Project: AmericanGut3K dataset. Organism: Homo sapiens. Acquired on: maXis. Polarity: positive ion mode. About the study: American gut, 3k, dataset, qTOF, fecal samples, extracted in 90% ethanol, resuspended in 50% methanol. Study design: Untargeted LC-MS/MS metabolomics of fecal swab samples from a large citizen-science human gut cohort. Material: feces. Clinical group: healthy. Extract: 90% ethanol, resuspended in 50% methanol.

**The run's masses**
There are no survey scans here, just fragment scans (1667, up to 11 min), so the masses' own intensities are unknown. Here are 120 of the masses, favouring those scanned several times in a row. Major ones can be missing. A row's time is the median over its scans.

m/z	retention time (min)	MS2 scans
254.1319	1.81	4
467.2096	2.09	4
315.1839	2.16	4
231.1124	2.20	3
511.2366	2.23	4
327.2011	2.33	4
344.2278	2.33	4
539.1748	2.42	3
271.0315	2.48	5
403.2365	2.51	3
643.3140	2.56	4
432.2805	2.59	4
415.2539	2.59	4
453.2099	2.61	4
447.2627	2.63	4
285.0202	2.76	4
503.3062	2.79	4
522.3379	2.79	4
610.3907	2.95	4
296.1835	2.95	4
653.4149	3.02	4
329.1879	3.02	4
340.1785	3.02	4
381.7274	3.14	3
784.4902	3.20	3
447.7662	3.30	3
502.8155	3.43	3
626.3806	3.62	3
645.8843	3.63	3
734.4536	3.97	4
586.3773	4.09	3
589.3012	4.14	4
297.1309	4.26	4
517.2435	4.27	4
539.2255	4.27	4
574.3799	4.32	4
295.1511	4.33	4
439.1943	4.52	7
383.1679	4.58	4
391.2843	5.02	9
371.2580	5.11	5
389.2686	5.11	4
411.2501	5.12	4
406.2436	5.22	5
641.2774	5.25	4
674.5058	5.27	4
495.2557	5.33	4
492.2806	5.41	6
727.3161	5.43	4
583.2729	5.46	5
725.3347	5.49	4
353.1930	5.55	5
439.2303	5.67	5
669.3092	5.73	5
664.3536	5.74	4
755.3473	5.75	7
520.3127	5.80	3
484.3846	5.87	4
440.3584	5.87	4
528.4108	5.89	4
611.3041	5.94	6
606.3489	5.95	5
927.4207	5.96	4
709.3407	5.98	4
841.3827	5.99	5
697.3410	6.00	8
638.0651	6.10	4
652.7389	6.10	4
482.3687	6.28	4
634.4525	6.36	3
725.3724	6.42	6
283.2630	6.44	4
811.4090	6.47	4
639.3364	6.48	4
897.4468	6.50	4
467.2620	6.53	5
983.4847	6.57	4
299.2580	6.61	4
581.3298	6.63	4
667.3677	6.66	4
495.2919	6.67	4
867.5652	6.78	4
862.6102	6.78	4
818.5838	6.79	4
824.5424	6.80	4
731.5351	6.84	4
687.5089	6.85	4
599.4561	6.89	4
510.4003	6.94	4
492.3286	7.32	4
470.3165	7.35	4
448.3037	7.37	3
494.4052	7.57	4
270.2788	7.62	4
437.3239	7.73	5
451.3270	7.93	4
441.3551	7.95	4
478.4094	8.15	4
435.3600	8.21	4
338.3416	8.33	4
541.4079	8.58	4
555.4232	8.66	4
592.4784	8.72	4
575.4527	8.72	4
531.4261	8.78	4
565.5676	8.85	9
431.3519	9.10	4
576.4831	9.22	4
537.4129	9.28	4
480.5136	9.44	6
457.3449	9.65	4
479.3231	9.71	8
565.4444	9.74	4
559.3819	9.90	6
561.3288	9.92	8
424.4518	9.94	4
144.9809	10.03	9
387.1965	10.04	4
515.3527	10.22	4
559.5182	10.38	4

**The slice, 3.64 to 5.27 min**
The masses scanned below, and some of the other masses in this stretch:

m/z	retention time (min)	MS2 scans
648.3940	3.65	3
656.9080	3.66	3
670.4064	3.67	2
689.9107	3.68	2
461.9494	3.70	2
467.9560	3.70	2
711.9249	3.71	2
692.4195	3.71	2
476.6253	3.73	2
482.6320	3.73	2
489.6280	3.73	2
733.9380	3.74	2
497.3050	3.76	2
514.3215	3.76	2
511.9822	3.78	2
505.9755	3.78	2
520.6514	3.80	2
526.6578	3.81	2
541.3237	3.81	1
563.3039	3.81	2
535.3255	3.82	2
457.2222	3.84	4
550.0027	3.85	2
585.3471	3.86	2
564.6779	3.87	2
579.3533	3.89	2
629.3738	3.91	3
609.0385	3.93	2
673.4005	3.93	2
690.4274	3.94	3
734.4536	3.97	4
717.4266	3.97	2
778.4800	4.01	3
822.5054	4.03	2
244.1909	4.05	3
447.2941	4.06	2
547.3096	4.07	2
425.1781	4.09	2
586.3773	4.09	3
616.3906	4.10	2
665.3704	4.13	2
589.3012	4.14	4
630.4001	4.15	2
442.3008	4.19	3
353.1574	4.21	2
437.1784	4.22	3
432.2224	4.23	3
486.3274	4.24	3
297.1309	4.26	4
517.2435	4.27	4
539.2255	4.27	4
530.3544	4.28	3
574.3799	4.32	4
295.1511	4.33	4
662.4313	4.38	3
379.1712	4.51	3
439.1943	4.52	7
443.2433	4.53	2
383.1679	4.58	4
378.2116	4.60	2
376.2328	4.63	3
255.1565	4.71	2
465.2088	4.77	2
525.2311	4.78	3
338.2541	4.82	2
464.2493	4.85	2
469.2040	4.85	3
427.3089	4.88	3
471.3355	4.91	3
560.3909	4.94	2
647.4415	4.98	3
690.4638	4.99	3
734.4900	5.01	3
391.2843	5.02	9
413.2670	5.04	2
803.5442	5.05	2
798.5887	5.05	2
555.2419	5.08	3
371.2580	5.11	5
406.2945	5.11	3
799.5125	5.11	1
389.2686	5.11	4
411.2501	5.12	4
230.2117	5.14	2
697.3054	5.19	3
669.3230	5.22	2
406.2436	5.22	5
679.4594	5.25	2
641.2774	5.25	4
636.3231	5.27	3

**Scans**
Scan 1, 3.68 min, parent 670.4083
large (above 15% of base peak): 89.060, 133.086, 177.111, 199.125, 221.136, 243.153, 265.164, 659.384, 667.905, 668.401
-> Low-mass fragments fit 89.060 C4H9O2+. No formula scored well. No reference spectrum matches.

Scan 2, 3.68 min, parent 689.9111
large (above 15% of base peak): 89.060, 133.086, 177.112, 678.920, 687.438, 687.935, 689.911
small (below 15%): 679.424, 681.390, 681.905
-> Low-mass fragments fit 89.060 C4H9O2+. No formula scored well. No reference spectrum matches.

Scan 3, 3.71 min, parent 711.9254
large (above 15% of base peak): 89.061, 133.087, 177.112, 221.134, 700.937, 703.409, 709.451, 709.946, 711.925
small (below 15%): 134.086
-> No formula scored well. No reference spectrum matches.

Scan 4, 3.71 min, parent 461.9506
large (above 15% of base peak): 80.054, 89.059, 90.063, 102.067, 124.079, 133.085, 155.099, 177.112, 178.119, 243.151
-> Low-mass fragments fit 89.059 C4H9O2+. No formula scored well. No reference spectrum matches.

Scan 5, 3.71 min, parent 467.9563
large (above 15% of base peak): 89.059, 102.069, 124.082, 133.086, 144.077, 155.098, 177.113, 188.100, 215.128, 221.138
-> Low-mass fragments fit 89.059 C4H9O2+. No formula scored well. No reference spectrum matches.

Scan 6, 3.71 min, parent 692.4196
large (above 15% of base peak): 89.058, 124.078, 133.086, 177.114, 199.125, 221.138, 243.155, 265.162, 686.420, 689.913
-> Best ion formula, uncertain: C34H62NO13+. This scan alone may not settle the call.

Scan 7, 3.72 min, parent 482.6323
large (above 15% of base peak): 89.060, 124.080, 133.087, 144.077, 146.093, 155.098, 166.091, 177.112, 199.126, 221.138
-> Low-mass fragments fit 89.060 C4H9O2+. No formula scored well. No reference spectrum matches.

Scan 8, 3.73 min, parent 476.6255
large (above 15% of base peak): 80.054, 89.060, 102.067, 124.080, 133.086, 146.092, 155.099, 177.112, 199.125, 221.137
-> Low-mass fragments fit 89.060 C4H9O2+. No formula scored well. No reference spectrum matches.

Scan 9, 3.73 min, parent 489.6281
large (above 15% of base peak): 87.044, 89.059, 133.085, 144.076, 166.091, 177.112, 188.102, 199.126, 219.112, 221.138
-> Low-mass fragments fit 89.059 C4H9O2+, 87.044 C4H7O2+. No formula scored well. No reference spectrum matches.

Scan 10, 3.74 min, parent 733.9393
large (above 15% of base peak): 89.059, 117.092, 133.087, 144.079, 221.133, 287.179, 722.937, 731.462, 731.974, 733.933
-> Low-mass fragments fit 89.059 C4H9O2+. No formula scored well. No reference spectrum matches.

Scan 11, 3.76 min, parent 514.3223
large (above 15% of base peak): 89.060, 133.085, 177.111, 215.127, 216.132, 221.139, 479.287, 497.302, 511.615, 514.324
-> Ion C23H48NO11+, likely [M+NH4]+ of C23H44O11; structure open. (p = 0.88).
Possible structures for C23H44O11 [M+NH4]+ (probability):
- O=C(O)CCCCCCCC(=O)OCCOCCOCCOCCOCCOCCOCCO (in silico) 18%
- other 82%
Peaks:
- 89.060: C4H9O2+
- 215.127: C11H19O4+
- 221.139: C10H21O5+
- 479.287: C23H43O10+ (H2O + NH3 lost)
- 514.324: C23H48NO11+ precursor

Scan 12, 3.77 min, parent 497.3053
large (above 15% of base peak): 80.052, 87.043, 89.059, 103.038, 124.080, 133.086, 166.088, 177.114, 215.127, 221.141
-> Low-mass fragments fit 103.038 C4H7O3+, 89.059 C4H9O2+, 87.043 C4H7O2+. No formula scored well. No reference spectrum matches.

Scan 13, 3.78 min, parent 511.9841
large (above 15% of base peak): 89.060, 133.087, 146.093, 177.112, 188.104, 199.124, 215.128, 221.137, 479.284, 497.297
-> Low-mass fragments fit 89.060 C4H9O2+. No formula scored well. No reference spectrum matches.

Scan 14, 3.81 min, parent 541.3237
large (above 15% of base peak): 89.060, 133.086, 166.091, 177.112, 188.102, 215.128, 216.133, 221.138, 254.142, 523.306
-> Ion C25H49O12+, likely [M+H]+ of C25H48O12; structure open. This scan alone may not settle the call. (p = 0.89).
Possible structures for C25H48O12 [M+H]+ (probability):
- O=C(O)CCCCCCCC(=O)OCCOCCOCCOCCOCCOCCOCCOCCO (in silico) 15%
- other 85%
Peaks:
- 89.060: C4H9O2+
- 215.128: C11H19O4+
- 221.138: C10H21O5+

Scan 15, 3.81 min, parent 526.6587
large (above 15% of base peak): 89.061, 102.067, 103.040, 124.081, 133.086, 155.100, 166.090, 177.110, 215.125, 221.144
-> Low-mass fragments fit 103.040 C4H7O3+, 89.061 C4H9O2+. No formula scored well. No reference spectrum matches.

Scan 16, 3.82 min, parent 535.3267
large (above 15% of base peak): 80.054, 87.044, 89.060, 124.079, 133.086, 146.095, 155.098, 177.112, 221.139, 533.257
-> Best ion formula, uncertain: C30H47O8+. This scan alone may not settle the call. (p = 0.79).
Peaks:
- 87.044: C4H7O2+

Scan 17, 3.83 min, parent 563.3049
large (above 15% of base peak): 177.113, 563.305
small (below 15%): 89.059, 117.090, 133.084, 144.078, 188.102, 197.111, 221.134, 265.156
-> Appears at about the same time as scan 14, and the two masses fit one molecule, C25H48O12, as [M+H]+ there and [M+Na]+ here. From this scan alone: Best ion formula, uncertain: C27H47O12+. This scan alone may not settle the call.

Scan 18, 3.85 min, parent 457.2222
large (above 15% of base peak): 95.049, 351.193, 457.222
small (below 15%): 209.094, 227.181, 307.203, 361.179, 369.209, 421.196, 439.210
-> Ion C26H33O7+, likely [M+H]+ of C26H32O7; structure open. (p = 0.79).
Possible structures for C26H32O7 [M+H]+ (probability):
- Berkeleydione, C=C1C2(C)CC3C(C)=C4CC(=O)OC(C)(C)C4=CCC3(C)C1(C(=O)OC)C(=O)C(C)(O)C2=O 15%
- CC(=O)OC1CCC2(C=O)C3CCC4(C)C(c5ccc(=O)oc5)CC5OC54C3CCC2(O)C1 10%
- CC(=O)OC1C(c2ccc(=O)oc2)C2(C)CCC3C(CCC4CC(O)CCC43C=O)C23OC13 9%
- other 66%
Peaks:
- 95.049: C6H7O+
- 351.193: C23H27O3+
- 361.179: C24H25O3+
- 439.210: C26H31O6+ (H2O lost)
- 457.222: C26H33O7+ precursor

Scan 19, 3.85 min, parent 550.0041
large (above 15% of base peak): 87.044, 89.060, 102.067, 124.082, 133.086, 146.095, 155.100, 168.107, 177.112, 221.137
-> Low-mass fragments fit 146.095 C10H12N+, 89.060 C4H9O2+, 87.044 C4H7O2+. No formula scored well. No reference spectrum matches.

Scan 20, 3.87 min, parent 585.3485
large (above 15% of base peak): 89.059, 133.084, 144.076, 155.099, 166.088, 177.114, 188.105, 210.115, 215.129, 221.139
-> Best ion formula, uncertain: C27H53O13+. This scan alone may not settle the call.

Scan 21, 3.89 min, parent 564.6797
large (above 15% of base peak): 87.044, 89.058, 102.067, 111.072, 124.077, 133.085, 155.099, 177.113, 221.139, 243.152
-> Low-mass fragments fit 87.044 C4H7O2+. No formula scored well. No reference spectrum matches.

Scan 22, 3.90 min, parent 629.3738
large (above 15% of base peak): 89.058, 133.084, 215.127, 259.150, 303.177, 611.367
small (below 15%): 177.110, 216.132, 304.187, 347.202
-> Ion C29H57O14+, likely [M+H]+ of C29H56O14; structure open. This scan alone may not settle the call. (p = 0.71).
Possible structures for C29H56O14 [M+H]+ (probability):
- C#CCOCCOCCOCCOCCOCCOCCOCCOCCOCCOCCOCCOCCOCCO 35%
- other 65%
Peaks:
- 89.058: C4H9O2+
- 215.127: C11H19O4+

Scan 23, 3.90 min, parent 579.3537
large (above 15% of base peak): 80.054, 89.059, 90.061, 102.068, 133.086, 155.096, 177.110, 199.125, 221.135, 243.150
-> Best ion formula, uncertain: C32H51O9+. This scan alone may not settle the call.

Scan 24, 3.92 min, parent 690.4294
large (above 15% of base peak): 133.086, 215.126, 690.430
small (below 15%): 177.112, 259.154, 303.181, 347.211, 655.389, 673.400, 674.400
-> Ion C31H64NO15+, likely [M+NH4]+ of C31H60O15; structure open. (p = 0.89).
Possible structures for C31H60O15 [M+NH4]+ (probability):
- O=C(O)CCCCCCCC(=O)OCCOCCOCCOCCOCCOCCOCCOCCOCCOCCOCCO (in silico) 19%
- other 81%
Peaks:
- 215.126: C11H19O4+
- 259.154: C13H23O5+
- 655.389: C31H59O14+ (H2O + NH3 lost)
- 673.400: C31H61O15+ (NH3 lost)
- 690.430: C31H64NO15+ precursor

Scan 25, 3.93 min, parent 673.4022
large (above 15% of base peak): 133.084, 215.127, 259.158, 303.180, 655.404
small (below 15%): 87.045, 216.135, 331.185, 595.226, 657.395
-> Elutes with scan 24, and the two masses fit one molecule, C31H60O15, as [M+NH4]+ there and [M+H]+ here. So this ion is probably C31H61O15+.
Peaks:
- 215.127: C11H19O4+
- 303.180: C15H27O6+

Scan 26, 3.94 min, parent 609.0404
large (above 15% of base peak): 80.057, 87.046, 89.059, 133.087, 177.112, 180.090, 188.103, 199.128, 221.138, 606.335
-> Low-mass fragments fit 89.059 C4H9O2+. No formula scored well. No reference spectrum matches.

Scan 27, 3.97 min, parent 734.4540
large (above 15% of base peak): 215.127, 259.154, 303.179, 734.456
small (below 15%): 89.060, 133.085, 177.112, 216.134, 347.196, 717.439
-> Ion C33H68NO16+, likely [M+NH4]+ of C33H64O16; structure open. This scan alone may not settle the call. (p = 0.86).
Possible structures for C33H64O16 [M+NH4]+ (probability):
- O=C(O)CCCCCCCC(=O)OCCOCCOCCOCCOCCOCCOCCOCCOCCOCCOCCOCCO (in silico) 16%
- other 84%
Peaks:
- 89.060: C4H9O2+
- 215.127: C11H19O4+
- 259.154: C13H23O5+
- 303.179: C15H27O6+
- 734.456: C33H68NO16+ precursor

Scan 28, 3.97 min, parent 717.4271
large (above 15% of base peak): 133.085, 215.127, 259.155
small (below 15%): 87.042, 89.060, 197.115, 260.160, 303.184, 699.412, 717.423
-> Comes out with scan 27, and together they fit one molecule, C33H64O16, as [M+NH4]+ there and [M+H]+ here. The ion is then C33H65O16+.
Possible structures for C33H64O16 [M+H]+ (probability):
- O=C(O)CCCCCCCC(=O)OCCOCCOCCOCCOCCOCCOCCOCCOCCOCCOCCOCCO (in silico) 7%
- O=C(CCCCCCCC(=O)OCCOCCOCCOCCOCCOCCO)OCCOCCOCCOCCOCCOCCO (in silico) 3%
- other 90%
Peaks:
- 89.060: C4H9O2+
- 215.127: C11H19O4+
- 259.155: C13H23O5+
- 699.412: C33H63O15+ (H2O lost)
- 717.423: C33H65O16+ precursor

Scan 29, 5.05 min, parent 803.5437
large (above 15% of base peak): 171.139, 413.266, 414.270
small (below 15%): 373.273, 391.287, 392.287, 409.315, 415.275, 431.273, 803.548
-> The ion is C48H76NaO8+. (p = 1.00).
Peaks:
- 171.139: C10H19O2+
- 803.548: C48H76NaO8+ precursor

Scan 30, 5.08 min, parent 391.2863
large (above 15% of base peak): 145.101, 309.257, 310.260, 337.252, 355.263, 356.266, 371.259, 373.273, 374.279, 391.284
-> Tentative: 12-Ketolithocholic acid (C24H38O4, [M+H]+), CC(CCC(=O)O)C1CCC2C3CCC4CC(O)CCC4(C)C3CC(=O)C12C, or a close isomer.
Peaks:
- 145.101: C11H13+
- 309.257: C23H33+
- 337.252: C24H33O+ (3 H2O lost)
- 355.263: C24H35O2+ (2 H2O lost)
- 373.273: C24H37O3+ (H2O lost)
- 391.284: C24H39O4+ precursor

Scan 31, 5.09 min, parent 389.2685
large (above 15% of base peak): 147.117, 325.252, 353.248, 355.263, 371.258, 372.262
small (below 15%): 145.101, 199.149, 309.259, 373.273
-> The ion is C24H37O4+. (p = 1.00). Likely class: Steroids and steroid derivatives.
Peaks:
- 145.101: C11H13+
- 147.117: C11H15+
- 199.149: C15H19+
- 325.252: C23H33O+ (CH2O2 + H2O lost)
- 353.248: C24H33O2+ (2 H2O lost)
- 371.258: C24H35O3+ (H2O lost)

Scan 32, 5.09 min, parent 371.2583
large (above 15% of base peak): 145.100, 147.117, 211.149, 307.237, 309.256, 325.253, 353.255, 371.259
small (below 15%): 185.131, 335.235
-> The ion is C24H35O3+. May be an in-source fragment. (p = 1.00).
Peaks:
- 145.100: C11H13+
- 147.117: C11H15+
- 185.131: C14H17+
- 211.149: C16H19+
- 309.256: C23H33+ (CH2O3 lost)
- 325.253: C23H33O+ (CH2O2 lost)
- 335.235: C24H31O+ (2 H2O lost)
- 371.259: C24H35O3+ precursor

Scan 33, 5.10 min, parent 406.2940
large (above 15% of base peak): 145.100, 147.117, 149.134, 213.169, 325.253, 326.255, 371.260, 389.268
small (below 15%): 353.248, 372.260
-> Ion C24H40NO4+, likely [M+NH4]+ of C24H36O4; structure open. (p = 0.96).
Possible structures for C24H36O4 [M+NH4]+ (probability):
- 3,12-Diketocholanic acid, CC(CCC(=O)O)C1CCC2C3CCC4CC(=O)CCC4(C)C3CC(=O)C12C 40%
- 3,7-Diketocholanic acid, CC(CCC(=O)O)C1CCC2C3C(=O)CC4CC(=O)CCC4(C)C3CCC12C 3%
- other 57%
Peaks:
- 145.100: C11H13+
- 147.117: C11H15+
- 325.253: C23H33O+
- 353.248: C24H33O2+ (2 H2O + NH3 lost)
- 371.260: C24H35O3+ (H2O + NH3 lost)
- 389.268: C24H37O4+ (NH3 lost)

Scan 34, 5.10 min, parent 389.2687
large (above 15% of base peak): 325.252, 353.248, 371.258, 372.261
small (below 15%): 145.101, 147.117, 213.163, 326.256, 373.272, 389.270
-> Comes out with scan 33, and together they fit one molecule, C24H36O4, as [M+NH4]+ there and [M+H]+ here. So this ion is probably C24H37O4+.
Peaks:
- 145.101: C11H13+
- 147.117: C11H15+
- 213.163: C16H21+
- 325.252: C23H33O+ (CH2O2 + H2O lost)
- 353.248: C24H33O2+ (2 H2O lost)
- 371.258: C24H35O3+ (H2O lost)
- 389.270: C24H37O4+ precursor

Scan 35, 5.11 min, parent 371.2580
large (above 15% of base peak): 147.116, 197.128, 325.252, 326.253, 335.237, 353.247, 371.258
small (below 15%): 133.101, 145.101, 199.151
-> Appears at about the same time as scan 33, and together they fit one molecule, C24H36O4, as [M+NH4]+ there and [M+H-H2O]+ here. So this ion is probably C24H35O3+.
Peaks:
- 145.101: C11H13+
- 147.116: C11H15+
- 325.252: C23H33O+ (CH2O2 lost)
- 335.237: C24H31O+ (2 H2O lost)
- 353.247: C24H33O2+ (H2O lost)
- 371.258: C24H35O3+ precursor

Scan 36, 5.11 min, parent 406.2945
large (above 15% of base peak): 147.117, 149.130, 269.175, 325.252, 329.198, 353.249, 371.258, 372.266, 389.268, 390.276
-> Ion C24H40NO4+, likely [M+NH4]+ of C24H36O4; structure open. (p = 0.94). Likely class: Steroids and steroid derivatives.
Possible structures for C24H36O4 [M+NH4]+ (probability):
- 3,12-Diketocholanic acid, CC(CCC(=O)O)C1CCC2C3CCC4CC(=O)CCC4(C)C3CC(=O)C12C 40%
- 3,7-Diketocholanic acid, CC(CCC(=O)O)C1CCC2C3C(=O)CC4CC(=O)CCC4(C)C3CCC12C 3%
- other 57%
Peaks:
- 147.117: C11H15+
- 269.175: C15H25O4+
- 325.252: C23H33O+
- 353.249: C24H33O2+ (2 H2O + NH3 lost)
- 371.258: C24H35O3+ (H2O + NH3 lost)
- 372.266: C24H36O3+•
- 389.268: C24H37O4+ (NH3 lost)
- 390.276: C24H38O4+•

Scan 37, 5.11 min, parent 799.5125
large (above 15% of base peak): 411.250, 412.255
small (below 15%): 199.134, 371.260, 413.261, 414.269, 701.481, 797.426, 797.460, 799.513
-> Appears at about the same time as scan 33, and the two masses fit one molecule, C24H36O4, as [M+NH4]+ there and [2M+Na]+ here. So this ion is probably C48H72NaO8+.
Peaks:
- 371.260: C24H35O3+
- 799.513: C48H72NaO8+ precursor

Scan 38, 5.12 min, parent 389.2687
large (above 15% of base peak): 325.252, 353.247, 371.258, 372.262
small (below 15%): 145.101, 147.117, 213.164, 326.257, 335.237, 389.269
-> Comes out with scan 33, and the two masses fit one molecule, C24H36O4, as [M+NH4]+ there and [M+H]+ here. That would make the ion C24H37O4+.
Peaks:
- 145.101: C11H13+
- 147.117: C11H15+
- 213.164: C16H21+
- 325.252: C23H33O+ (CH2O2 + H2O lost)
- 335.237: C24H31O+ (3 H2O lost)
- 353.247: C24H33O2+ (2 H2O lost)
- 371.258: C24H35O3+ (H2O lost)
- 389.269: C24H37O4+ precursor

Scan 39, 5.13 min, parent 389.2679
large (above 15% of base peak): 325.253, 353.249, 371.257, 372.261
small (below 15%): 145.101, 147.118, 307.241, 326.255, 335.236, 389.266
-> Appears at about the same time as scan 33, and the two masses fit one molecule, C24H36O4, as [M+NH4]+ there and [M+H]+ here. So this ion is probably C24H37O4+.
Peaks:
- 145.101: C11H13+
- 307.241: C23H31+
- 325.253: C23H33O+ (CH2O2 + H2O lost)
- 335.236: C24H31O+ (3 H2O lost)
- 353.249: C24H33O2+ (2 H2O lost)
- 371.257: C24H35O3+ (H2O lost)
- 389.266: C24H37O4+ precursor

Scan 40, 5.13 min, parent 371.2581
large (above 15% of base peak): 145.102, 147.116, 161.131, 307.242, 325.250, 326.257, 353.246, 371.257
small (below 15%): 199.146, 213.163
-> Comes out with scan 33, and the two masses fit one molecule, C24H36O4, as [M+NH4]+ there and [M+H-H2O]+ here. The ion is then C24H35O3+.
Peaks:
- 145.102: C11H13+
- 147.116: C11H15+
- 161.131: C12H17+
- 199.146: C15H19+
- 213.163: C16H21+
- 307.242: C23H31+ (CH2O2 + H2O lost)
- 325.250: C23H33O+ (CH2O2 lost)
- 353.246: C24H33O2+ (H2O lost)
- 371.257: C24H35O3+ precursor

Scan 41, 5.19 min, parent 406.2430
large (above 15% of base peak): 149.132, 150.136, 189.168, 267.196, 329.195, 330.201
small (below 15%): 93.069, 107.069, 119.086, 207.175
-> Ion C19H36NO8+, likely [M+NH4]+ of C19H32O8; structure open. (p = 0.94).
Peaks:
- 107.069: C4H11O3+
- 119.086: C9H11+
- 149.132: C11H17+
- 207.175: C14H23O+
- 267.196: C16H27O3+
- 329.195: C17H29O6+ (C2H7NO2 lost)

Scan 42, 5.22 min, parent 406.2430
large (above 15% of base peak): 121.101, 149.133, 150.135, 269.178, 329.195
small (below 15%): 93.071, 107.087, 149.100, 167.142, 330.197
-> Ion C19H36NO8+, likely [M+NH4]+ of C19H32O8; structure open. (p = 0.96).
Peaks:
- 121.101: C9H13+
- 149.133: C11H17+
- 167.142: C11H19O+
- 269.178: C18H23NO+•
- 329.195: C17H29O6+ (C2H7NO2 lost)

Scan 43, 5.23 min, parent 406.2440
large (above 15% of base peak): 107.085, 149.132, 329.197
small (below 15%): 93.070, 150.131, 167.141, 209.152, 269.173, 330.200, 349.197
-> Ion C19H36NO8+, likely [M+NH4]+ of C19H32O8; structure open. (p = 0.96).
Peaks:
- 93.070: C7H9+
- 107.085: C8H11+
- 149.132: C11H17+
- 269.173: C15H25O4+
- 329.197: C17H29O6+ (C2H7NO2 lost)

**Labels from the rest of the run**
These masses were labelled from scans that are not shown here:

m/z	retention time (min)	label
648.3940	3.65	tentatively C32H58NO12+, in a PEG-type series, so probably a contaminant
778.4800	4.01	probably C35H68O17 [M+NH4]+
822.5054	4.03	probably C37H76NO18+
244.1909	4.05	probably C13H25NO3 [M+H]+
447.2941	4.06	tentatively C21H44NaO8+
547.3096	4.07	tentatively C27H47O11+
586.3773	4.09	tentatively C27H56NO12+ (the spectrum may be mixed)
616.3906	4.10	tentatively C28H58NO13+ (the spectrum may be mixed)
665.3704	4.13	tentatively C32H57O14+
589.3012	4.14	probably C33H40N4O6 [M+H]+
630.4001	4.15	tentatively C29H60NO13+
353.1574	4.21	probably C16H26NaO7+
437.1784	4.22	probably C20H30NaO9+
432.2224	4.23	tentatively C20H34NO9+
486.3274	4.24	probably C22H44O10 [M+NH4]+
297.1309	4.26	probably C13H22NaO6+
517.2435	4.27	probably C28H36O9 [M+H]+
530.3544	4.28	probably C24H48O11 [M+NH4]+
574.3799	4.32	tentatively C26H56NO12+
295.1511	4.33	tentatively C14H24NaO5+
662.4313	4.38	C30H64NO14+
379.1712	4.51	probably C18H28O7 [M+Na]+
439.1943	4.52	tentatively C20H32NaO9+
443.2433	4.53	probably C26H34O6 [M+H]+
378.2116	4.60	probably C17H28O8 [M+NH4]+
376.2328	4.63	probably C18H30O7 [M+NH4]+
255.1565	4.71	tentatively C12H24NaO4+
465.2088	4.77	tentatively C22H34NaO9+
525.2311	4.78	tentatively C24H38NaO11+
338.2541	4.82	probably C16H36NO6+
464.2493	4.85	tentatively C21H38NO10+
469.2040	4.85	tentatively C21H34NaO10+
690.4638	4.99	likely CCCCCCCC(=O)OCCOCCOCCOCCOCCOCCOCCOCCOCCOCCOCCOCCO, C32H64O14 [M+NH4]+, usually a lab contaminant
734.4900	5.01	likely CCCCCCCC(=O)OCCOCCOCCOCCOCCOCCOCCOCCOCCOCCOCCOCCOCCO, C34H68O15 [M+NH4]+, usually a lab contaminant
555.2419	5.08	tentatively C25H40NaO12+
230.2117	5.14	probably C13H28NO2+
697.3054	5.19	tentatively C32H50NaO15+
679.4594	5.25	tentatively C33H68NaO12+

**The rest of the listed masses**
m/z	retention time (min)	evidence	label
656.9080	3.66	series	likely a PEG-type polymer or detergent, one of a series 44.026 Da apart in neutral mass
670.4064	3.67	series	likely a PEG-type polymer or detergent, one of a series 44.026 Da apart in neutral mass
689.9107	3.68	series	likely a PEG-type polymer or detergent, one of a series 44.026 Da apart in neutral mass
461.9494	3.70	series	likely a PEG-type polymer or detergent, one of a series 44.026 Da apart in neutral mass
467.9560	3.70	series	likely a PEG-type polymer or detergent, one of a series 44.026 Da apart in neutral mass
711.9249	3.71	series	likely a PEG-type polymer or detergent, one of a series 44.026 Da apart in neutral mass
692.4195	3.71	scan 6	tentatively C34H62NO13+, in a PEG-type series, so probably a contaminant
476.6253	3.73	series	likely a PEG-type polymer or detergent, one of a series 44.026 Da apart in neutral mass
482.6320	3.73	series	likely a PEG-type polymer or detergent, one of a series 44.026 Da apart in neutral mass
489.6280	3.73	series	likely a PEG-type polymer or detergent, one of a series 44.026 Da apart in neutral mass
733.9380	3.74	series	likely a PEG-type polymer or detergent, one of a series 44.026 Da apart in neutral mass
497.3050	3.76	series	likely a PEG-type polymer or detergent, one of a series 44.026 Da apart in neutral mass
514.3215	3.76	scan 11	probably C23H44O11 [M+NH4]+
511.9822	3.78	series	likely a PEG-type polymer or detergent, one of a series 44.026 Da apart in neutral mass
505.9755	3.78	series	likely a PEG-type polymer or detergent, one of a series 44.026 Da apart in neutral mass
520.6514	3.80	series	likely a PEG-type polymer or detergent, one of a series 44.026 Da apart in neutral mass
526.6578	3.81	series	likely a PEG-type polymer or detergent, one of a series 44.026 Da apart in neutral mass
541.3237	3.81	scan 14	probably C25H48O12 [M+H]+
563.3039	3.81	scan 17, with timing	tentatively C27H47O12+, though it may just be [M+Na]+ of the molecule that gives 541.3237 (C25H48O12)
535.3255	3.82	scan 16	tentatively C30H47O8+, in a PEG-type series, so probably a contaminant
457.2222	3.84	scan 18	probably C26H32O7 [M+H]+
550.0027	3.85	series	likely a PEG-type polymer or detergent, one of a series 44.026 Da apart in neutral mass
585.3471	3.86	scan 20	tentatively C27H53O13+
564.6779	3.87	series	likely a PEG-type polymer or detergent, one of a series 44.026 Da apart in neutral mass
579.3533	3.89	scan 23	tentatively C32H51O9+, in a PEG-type series, so probably a contaminant
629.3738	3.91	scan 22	probably C29H56O14 [M+H]+
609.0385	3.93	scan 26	unknown
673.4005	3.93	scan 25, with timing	probably [M+H]+ of the molecule that gives 690.4274 (C31H60O15)
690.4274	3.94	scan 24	probably C31H60O15 [M+NH4]+
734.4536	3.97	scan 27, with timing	probably [M+NH4]+ of the molecule that gives 717.4266 (C33H64O16)
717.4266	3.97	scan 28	probably C33H64O16 [M+H]+
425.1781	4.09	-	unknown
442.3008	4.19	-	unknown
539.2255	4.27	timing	probably [M+Na]+ of the molecule that gives 517.2435 (C28H36O9)
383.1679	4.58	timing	probably [M+Na]+ of the molecule that gives 378.2116 (C17H28O8)
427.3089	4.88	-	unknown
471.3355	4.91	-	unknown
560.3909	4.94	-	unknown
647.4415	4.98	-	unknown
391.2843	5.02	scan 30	tentatively 12-Ketolithocholic acid or an isomer, C24H38O4 [M+H]+
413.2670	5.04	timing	probably [M+Na]+ of the molecule that gives 391.2843 (tentatively 12-Ketolithocholic acid or an isomer)
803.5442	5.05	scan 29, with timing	probably [2M+Na]+ of the molecule that gives 391.2843 (tentatively 12-Ketolithocholic acid or an isomer)
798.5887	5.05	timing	probably [2M+NH4]+ of the molecule that gives 391.2843 (tentatively 12-Ketolithocholic acid or an isomer)
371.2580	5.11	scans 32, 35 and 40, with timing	probably [M+H-H2O]+ of the molecule that gives 406.2945 (C24H36O4)
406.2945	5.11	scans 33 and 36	probably C24H36O4 [M+NH4]+
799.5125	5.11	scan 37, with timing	probably [2M+Na]+ of the molecule that gives 406.2945 (C24H36O4)
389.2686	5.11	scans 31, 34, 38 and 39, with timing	probably [M+H]+ of the molecule that gives 406.2945 (C24H36O4)
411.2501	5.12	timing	probably [M+Na]+ of the molecule that gives 406.2945 (C24H36O4)
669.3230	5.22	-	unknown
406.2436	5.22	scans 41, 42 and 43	probably C19H32O8 [M+NH4]+
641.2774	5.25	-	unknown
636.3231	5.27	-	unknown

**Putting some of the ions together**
- At 3.94 min, 2 masses probably come from one molecule, C31H60O15: 690.4274 [M+NH4]+ and 673.4005 [M+H]+.
- At 3.97 min, 2 masses probably come from one molecule, C33H64O16: 717.4266 [M+H]+ and 734.4536 [M+NH4]+.
- At 4.27 min, 2 masses probably come from one molecule, C28H36O9: 517.2435 [M+H]+ and 539.2255 [M+Na]+.
- At 4.60 min, 2 masses probably come from one molecule, C17H28O8: 378.2116 [M+NH4]+ and 383.1679 [M+Na]+.
- At 5.02 min, 4 masses probably come from one molecule, tentatively 12-Ketolithocholic acid or an isomer (C24H38O4): 391.2843 [M+H]+, 413.2670 [M+Na]+, 803.5442 [2M+Na]+ and 798.5887 [2M+NH4]+.
- At 5.11 min, 5 masses probably come from one molecule, C24H36O4: 406.2945 [M+NH4]+, 389.2686 [M+H]+, 411.2501 [M+Na]+, 371.2580 [M+H-H2O]+ and 799.5125 [2M+Na]+.